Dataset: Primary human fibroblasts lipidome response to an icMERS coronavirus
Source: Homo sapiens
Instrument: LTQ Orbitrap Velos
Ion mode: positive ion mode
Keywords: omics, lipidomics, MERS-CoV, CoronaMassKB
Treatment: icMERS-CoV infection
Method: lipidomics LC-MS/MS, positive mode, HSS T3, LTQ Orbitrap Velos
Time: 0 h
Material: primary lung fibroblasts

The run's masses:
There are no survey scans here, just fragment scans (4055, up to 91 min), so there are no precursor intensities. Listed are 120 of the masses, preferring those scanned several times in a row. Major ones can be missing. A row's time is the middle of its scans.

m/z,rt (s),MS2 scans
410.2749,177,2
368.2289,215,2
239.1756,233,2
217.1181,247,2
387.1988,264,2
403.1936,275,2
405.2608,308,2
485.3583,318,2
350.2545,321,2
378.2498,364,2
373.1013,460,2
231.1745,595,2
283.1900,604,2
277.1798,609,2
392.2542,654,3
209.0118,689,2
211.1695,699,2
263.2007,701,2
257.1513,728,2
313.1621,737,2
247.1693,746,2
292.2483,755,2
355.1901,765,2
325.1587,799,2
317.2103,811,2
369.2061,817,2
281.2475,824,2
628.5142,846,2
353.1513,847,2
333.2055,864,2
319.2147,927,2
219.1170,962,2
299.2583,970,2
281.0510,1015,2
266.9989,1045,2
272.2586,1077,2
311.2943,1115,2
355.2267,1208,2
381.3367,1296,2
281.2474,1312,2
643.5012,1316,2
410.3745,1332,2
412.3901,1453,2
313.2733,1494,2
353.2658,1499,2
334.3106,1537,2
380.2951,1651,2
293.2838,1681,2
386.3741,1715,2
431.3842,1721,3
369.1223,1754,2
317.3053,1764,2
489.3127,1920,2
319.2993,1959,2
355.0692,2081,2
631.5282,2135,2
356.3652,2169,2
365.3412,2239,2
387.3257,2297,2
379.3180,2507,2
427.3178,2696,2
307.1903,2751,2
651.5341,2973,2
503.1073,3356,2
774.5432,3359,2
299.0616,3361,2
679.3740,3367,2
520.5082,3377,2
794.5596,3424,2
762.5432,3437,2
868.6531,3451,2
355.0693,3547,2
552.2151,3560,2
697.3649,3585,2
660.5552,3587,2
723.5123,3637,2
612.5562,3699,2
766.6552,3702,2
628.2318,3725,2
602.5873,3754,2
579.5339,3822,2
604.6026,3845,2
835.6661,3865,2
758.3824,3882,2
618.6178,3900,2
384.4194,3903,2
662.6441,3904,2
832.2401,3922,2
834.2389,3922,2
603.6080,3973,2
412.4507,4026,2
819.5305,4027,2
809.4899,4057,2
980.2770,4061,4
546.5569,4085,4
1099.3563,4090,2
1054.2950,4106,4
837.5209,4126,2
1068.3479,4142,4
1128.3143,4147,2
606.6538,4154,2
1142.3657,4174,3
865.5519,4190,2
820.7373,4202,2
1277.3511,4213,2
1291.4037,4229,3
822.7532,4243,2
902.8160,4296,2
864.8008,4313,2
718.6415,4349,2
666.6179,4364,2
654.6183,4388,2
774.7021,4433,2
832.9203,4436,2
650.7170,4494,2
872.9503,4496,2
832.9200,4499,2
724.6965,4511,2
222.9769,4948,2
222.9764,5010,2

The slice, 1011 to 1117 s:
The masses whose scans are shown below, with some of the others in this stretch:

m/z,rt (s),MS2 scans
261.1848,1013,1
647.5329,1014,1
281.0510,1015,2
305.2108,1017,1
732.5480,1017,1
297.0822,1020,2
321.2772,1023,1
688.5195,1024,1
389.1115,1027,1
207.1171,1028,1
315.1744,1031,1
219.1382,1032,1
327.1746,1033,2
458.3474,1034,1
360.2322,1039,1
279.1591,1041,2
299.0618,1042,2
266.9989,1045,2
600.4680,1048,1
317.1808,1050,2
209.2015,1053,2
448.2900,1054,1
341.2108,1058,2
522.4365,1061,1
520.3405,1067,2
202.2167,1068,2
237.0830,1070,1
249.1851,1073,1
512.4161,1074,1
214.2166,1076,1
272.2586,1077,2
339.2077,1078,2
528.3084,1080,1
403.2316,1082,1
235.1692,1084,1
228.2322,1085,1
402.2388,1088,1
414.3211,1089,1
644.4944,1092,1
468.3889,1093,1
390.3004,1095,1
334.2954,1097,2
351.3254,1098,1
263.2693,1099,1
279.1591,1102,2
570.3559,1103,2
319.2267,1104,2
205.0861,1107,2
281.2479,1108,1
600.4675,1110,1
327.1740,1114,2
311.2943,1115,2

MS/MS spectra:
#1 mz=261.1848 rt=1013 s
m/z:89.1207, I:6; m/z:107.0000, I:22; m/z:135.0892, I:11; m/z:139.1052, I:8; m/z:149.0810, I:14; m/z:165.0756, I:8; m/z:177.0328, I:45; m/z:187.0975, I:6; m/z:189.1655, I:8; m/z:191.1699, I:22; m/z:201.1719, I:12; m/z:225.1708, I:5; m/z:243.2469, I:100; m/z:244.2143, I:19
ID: Ion formula C17H25O2+; adduct and structure open. This scan alone may not settle the call. Much of the strong signal is not assigned to this ion.

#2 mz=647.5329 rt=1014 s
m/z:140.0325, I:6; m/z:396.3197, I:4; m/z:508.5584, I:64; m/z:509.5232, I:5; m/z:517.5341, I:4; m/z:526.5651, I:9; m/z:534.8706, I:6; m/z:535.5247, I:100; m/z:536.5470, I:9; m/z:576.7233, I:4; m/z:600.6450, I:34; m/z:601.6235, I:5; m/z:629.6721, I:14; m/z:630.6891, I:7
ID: Likely inorganic or metal-containing ion. Estimated probability 0.65.

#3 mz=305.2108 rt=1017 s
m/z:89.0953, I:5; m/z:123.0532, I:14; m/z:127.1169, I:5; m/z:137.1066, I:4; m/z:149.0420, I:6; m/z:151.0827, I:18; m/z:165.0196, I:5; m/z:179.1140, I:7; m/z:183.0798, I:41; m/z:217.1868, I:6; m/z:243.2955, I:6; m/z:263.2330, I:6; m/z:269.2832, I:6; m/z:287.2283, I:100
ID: Ion formula C19H29O3+; adduct and structure open. This scan alone may not settle the call. Much of the strong signal is not assigned to this ion.

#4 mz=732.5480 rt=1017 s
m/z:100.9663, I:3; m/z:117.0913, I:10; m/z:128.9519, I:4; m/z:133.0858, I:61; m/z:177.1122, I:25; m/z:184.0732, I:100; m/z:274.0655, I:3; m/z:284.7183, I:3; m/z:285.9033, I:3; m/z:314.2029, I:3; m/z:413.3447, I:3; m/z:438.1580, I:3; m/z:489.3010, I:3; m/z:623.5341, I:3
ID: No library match. Formula: undetermined. Small ions: 133.0858 C6H13O3+, 117.0913 C6H13O2+. Often a marker: 133.0858 (polyethylene glycol unit); isomers are possible.

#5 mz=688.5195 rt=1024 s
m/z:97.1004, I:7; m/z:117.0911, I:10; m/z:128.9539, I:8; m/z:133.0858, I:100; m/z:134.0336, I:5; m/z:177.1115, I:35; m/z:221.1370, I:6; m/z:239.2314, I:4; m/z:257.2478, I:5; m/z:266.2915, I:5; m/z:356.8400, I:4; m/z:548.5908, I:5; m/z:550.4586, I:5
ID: Tentatively CCCCCCCCCCCCOCCOCCOCCOCCOCCOCCOCCOCCOCCOCCOCCO or a related isomer (C34H70O12, [M+NH4]+). Estimated probability 0.66. Class: Organooxygen compounds.
Assigned peaks: 97.1004 C7H13+ | 117.0911 C6H13O2+ | 133.0858 C6H13O3+ | 177.1115 C8H17O4+ | 257.2478 C16H33O2+

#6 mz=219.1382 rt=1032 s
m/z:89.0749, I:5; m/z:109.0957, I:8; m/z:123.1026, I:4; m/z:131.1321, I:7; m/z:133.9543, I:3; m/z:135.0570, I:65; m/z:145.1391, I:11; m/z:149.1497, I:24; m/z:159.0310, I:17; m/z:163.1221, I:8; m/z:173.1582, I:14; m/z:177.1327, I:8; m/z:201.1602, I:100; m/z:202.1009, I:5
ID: Ion formula C14H19O2+; adduct and structure open. This scan alone may not settle the call. Much of the strong signal is not assigned to this ion.

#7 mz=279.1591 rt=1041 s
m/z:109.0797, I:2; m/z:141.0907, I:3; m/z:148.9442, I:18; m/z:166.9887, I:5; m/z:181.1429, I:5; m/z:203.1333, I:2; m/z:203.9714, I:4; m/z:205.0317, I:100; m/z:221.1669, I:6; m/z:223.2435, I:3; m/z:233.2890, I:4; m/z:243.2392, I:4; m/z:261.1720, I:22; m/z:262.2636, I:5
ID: Ion formula C16H23O4+; adduct and structure open. This scan alone may not settle the call. Much of the strong signal is not assigned to this ion.

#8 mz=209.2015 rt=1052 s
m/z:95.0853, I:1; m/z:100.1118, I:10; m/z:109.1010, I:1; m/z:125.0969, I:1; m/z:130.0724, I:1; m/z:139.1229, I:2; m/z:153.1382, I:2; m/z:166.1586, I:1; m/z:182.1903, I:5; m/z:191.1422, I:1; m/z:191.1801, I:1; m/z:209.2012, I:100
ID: Likely formula C13H24N2 ([M+H]+, ion C13H25N2+). Estimated probability 0.81.
Assigned peaks: 95.0853 C7H11+ | 100.1118 C6H14N+ | 109.1010 C8H13+ | 139.1229 C8H15N2+ (loss of C5H10) | 153.1382 C9H17N2+ (loss of C4H8) | 166.1586 C11H20N+ (loss of C2H5N) | 182.1903 C12H24N+ (loss of HCN) | 209.2012 precursor

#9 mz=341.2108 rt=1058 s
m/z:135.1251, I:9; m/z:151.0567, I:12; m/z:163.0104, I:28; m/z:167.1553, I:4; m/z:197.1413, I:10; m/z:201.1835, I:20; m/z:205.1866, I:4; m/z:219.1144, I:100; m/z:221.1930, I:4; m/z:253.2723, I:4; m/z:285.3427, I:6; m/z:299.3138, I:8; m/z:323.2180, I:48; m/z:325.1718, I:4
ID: Tentative composition C22H29O3+. Much of the strong signal is not assigned to this ion.

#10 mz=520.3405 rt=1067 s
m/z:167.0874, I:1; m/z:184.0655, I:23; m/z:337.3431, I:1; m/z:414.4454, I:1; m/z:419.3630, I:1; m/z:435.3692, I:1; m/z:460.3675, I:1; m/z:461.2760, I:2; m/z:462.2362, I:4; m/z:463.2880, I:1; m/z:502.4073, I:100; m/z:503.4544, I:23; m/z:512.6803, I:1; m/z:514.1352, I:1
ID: Ion formula C26H51NO7P+; adduct and structure open. This scan alone may not settle the call. Much of the strong signal is not assigned to this ion.

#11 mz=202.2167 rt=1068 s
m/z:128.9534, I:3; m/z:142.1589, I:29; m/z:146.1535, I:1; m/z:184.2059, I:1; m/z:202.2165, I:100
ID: Likely formula C12H27NO ([M+H]+, ion C12H28NO+). Estimated probability 0.87.
Assigned peaks: 142.1589 C9H20N+ (loss of C3H8O) | 146.1535 C8H20NO+ (loss of C4H8) | 184.2059 C12H26N+ (loss of H2O) | 202.2165 precursor

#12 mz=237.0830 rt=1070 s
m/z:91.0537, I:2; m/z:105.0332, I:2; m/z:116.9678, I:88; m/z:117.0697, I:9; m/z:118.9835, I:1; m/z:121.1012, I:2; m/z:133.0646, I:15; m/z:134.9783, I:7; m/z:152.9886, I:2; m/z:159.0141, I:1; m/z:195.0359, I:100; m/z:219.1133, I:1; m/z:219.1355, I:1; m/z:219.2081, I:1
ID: Likely inorganic or metal-containing ion. Estimated probability 0.93.

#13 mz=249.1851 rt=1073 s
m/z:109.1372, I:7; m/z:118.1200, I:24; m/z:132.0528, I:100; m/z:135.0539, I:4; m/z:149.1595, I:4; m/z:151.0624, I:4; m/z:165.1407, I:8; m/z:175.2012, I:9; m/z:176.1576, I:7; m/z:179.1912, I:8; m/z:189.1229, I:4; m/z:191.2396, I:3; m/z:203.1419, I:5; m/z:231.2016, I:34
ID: Ion formula C16H25O2+; adduct and structure open. This scan alone may not settle the call. Much of the strong signal is not assigned to this ion.

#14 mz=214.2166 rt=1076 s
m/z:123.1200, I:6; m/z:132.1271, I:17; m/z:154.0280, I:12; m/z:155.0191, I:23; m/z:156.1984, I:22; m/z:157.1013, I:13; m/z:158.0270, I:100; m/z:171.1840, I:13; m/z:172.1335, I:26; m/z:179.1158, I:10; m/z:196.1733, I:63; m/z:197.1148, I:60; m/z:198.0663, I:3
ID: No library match. Formula: undetermined.

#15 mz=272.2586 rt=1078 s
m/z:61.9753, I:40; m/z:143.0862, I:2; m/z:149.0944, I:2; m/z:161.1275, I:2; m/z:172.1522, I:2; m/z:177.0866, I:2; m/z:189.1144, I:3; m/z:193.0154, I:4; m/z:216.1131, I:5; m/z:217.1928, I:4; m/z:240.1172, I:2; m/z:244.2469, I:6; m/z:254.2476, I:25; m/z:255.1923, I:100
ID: Ion formula C16H34NO2+; adduct and structure open. This scan alone may not settle the call. Much of the strong signal is not assigned to this ion.

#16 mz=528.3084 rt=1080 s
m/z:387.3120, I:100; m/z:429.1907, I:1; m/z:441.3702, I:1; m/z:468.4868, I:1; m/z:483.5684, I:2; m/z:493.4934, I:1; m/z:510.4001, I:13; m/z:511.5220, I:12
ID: Likely the lipid LPE 22:5 (C27H46NO7P, [M+H]+). This scan alone may not settle the call. Estimated probability 0.76.
Assigned peaks: 387.3120 C25H41NO2+•

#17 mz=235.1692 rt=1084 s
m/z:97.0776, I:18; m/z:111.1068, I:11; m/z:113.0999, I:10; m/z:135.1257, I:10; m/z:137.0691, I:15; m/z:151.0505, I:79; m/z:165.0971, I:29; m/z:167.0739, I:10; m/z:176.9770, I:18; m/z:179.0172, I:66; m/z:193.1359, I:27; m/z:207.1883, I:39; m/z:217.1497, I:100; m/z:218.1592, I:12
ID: Tentative composition C15H23O2+. This scan alone may not settle the call. Much of the strong signal is not assigned to this ion.

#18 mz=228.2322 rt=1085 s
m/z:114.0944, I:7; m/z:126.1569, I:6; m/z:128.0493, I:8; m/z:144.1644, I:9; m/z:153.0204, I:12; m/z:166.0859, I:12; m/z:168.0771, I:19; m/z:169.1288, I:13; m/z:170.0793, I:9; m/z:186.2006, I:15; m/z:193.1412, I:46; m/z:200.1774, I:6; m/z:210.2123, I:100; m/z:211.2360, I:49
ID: Tentative composition C14H30NO+. This scan alone may not settle the call. Much of the strong signal is not assigned to this ion.

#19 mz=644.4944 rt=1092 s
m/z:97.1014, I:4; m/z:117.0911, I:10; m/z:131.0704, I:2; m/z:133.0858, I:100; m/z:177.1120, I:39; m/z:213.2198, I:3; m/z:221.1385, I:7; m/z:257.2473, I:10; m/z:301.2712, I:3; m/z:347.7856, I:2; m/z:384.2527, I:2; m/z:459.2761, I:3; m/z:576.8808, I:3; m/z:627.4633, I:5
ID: Tentatively CCCCCCCCCCCCOCCOCCOCCOCCOCCOCCOCCOCCOCCOCCO or a related isomer (C32H66O11, [M+NH4]+). Estimated probability 0.55. Class: Organooxygen compounds.
Assigned peaks: 117.0911 C6H13O2+ | 133.0858 C6H13O3+ | 177.1120 C8H17O4+ | 221.1385 C10H21O5+ | 257.2473 C16H33O2+

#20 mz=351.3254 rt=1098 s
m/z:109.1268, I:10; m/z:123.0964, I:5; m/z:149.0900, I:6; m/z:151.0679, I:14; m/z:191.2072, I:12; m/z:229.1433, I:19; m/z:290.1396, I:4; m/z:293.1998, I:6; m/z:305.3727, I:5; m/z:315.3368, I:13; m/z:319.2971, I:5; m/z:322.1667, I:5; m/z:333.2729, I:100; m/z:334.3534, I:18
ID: Tentative composition C23H43O2+. This scan alone may not settle the call. Much of the strong signal is not assigned to this ion.

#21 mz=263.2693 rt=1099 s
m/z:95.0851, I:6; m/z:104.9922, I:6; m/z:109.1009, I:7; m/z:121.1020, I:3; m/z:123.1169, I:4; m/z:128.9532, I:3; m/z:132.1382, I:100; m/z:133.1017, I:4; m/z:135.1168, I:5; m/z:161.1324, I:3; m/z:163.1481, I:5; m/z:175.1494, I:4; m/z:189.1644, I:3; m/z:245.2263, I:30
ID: Tentative composition C14H35N2O2+. Estimated probability 0.74.
Assigned peaks: 95.0851 C7H11+ | 109.1009 C8H13+ | 123.1169 C9H15+ | 132.1382 C7H18NO+ | 135.1168 C10H15+

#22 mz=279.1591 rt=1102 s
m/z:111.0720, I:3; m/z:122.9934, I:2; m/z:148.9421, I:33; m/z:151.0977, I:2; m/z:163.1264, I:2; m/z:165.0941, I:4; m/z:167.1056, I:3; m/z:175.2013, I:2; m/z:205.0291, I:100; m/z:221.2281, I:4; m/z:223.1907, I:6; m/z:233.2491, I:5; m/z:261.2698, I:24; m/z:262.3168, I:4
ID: Ion formula C16H23O4+; adduct and structure open. This scan alone may not settle the call. Much of the strong signal is not assigned to this ion.

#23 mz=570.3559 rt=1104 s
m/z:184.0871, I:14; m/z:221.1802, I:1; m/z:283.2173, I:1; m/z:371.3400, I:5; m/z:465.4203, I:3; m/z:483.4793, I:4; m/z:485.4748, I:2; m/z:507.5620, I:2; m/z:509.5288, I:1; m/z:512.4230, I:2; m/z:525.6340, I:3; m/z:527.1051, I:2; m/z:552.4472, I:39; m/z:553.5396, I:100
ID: Ion formula C30H53NO7P+; adduct and structure open. This scan alone may not settle the call. Much of the strong signal is not assigned to this ion.

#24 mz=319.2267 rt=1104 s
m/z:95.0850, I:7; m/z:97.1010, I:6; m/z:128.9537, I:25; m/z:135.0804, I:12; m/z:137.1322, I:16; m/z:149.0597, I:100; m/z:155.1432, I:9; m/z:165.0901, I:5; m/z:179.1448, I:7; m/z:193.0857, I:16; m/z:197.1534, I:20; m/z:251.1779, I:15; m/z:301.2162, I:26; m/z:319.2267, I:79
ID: Ion formula C20H31O3+; adduct and structure open. Estimated probability 1.00.
Assigned peaks: 95.0850 C7H11+ | 97.1010 C7H13+ | 135.0804 C9H11O+ | 137.1322 C10H17+ | 149.0597 C9H9O2+ | 155.1432 C10H19O+ | 165.0901 C10H13O2+ | 193.0857 C11H13O3+ | 197.1534 C12H21O2+ | 301.2162 C20H29O2+ (loss of H2O) | 319.2267 precursor

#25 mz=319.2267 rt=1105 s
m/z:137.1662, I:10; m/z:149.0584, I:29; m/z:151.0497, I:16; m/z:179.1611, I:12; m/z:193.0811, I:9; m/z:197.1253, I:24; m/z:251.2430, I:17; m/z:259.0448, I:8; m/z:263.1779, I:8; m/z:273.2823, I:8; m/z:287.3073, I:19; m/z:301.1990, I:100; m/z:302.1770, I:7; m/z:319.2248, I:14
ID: Tentative composition C20H31O3+. Much of the strong signal is not assigned to this ion.

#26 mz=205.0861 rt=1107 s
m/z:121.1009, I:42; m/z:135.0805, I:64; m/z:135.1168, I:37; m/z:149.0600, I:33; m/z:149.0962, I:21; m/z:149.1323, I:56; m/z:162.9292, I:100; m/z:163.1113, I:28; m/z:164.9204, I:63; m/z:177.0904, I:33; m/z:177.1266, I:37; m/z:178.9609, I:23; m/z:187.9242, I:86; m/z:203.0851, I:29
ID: Tentative composition C12H13O3+. The call may need more than this one scan.

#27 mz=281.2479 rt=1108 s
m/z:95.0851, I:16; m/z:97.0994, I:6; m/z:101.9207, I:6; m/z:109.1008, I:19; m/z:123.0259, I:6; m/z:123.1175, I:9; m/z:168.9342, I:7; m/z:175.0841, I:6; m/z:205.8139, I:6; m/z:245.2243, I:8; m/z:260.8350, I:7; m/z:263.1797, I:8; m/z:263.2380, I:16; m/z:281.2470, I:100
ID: Tentative composition C18H33O2+.

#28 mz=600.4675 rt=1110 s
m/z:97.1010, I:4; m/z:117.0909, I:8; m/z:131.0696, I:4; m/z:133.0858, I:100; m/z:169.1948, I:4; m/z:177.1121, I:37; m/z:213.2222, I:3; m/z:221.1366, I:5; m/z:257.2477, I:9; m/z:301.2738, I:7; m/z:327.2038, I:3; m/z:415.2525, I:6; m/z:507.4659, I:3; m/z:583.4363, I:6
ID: [M+NH4]+ of C30H62O10; probably Polidocanol, CCCCCCCCCCCCOCCOCCOCCOCCOCCOCCOCCOCCOCCO or a near isomer. Estimated probability 0.88. Class: Organooxygen compounds.
Assigned peaks: 97.1010 C7H13+ | 117.0909 C6H13O2+ | 133.0858 C6H13O3+ | 169.1948 C12H25+ | 177.1121 C8H17O4+ | 257.2477 C16H33O2+ | 301.2738 C18H37O3+ | 415.2525 C18H39O10+

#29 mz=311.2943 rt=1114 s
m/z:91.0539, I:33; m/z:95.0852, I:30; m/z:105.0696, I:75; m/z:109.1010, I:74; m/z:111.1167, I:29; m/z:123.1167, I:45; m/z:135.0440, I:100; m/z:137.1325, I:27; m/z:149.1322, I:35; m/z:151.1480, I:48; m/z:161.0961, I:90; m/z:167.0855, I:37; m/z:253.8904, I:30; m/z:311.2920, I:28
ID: Likely formula C20H38O2 ([M+H]+, ion C20H39O2+). Estimated probability 0.78.
Assigned peaks: 91.0539 C7H7+ | 95.0852 C7H11+ | 105.0696 C8H9+ | 109.1010 C8H13+ | 111.1167 C8H15+ | 123.1167 C9H15+ | 137.1325 C10H17+ | 149.1322 C11H17+ | 151.1480 C11H19+ | 311.2920 precursor

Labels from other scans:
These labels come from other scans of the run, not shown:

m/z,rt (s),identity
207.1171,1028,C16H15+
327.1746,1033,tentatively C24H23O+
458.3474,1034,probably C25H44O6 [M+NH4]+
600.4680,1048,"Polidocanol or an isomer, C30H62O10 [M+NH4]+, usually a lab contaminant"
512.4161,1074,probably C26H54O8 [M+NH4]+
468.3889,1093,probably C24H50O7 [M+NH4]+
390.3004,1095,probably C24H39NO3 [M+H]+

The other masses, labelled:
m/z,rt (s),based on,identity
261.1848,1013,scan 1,probably C17H25O2+ (the spectrum may be mixed)
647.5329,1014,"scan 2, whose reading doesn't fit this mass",not assigned
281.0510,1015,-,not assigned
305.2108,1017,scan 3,probably C19H29O3+ (the spectrum may be mixed)
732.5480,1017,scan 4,not assigned
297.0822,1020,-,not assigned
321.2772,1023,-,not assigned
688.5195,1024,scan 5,"tentatively CCCCCCCCCCCCOCCOCCOCCOCCOCCOCCOCCOCCOCCOCCOCCO or an isomer, C34H70O12 [M+NH4]+, usually a lab contaminant"
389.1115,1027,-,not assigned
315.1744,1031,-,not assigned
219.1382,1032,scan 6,probably C14H19O2+ (the spectrum may be mixed)
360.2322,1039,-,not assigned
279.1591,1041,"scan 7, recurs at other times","probably C16H23O4+ (the spectrum may be mixed) (perhaps background, or a peak's tail)"
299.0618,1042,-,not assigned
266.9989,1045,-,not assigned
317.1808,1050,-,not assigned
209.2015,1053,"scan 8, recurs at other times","probably C13H24N2 [M+H]+ (perhaps background, or a peak's tail)"
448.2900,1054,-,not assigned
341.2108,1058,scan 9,tentatively C22H29O3+ (the spectrum may be mixed)
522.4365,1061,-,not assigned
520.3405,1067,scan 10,probably C26H51NO7P+ (the spectrum may be mixed)
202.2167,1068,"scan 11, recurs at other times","probably C12H27NO [M+H]+ (perhaps background, or a peak's tail)"
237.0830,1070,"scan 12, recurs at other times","probably an inorganic or metal-containing ion (perhaps background, or a peak's tail)"
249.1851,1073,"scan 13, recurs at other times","probably C16H25O2+ (the spectrum may be mixed) (perhaps background, or a peak's tail)"
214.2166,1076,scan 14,not assigned
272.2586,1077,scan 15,probably C16H34NO2+ (the spectrum may be mixed)
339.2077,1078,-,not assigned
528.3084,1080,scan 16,"likely LPE 22:5, C27H46NO7P [M+H]+"
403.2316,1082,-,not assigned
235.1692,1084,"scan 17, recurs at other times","tentatively C15H23O2+ (the spectrum may be mixed) (perhaps background, or a peak's tail)"
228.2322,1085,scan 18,tentatively C14H30NO+ (the spectrum may be mixed)
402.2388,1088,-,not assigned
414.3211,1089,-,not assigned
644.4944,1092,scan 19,"tentatively CCCCCCCCCCCCOCCOCCOCCOCCOCCOCCOCCOCCOCCOCCO or an isomer, C32H66O11 [M+NH4]+, usually a lab contaminant"
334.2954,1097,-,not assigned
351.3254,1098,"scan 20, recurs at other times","tentatively C23H43O2+ (the spectrum may be mixed) (perhaps background, or a peak's tail)"
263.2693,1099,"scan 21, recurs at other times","tentatively C14H35N2O2+ (perhaps background, or a peak's tail)"
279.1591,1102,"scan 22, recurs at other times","probably C16H23O4+ (the spectrum may be mixed) (perhaps background, or a peak's tail)"
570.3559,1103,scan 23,probably C30H53NO7P+ (the spectrum may be mixed)
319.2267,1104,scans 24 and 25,C20H31O3+
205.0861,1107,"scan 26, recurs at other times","tentatively C12H13O3+ (perhaps background, or a peak's tail)"
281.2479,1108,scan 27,tentatively C18H33O2+
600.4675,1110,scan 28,"likely Polidocanol or an isomer, C30H62O10 [M+NH4]+, usually a lab contaminant"
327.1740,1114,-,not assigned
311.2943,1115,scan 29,probably C20H38O2 [M+H]+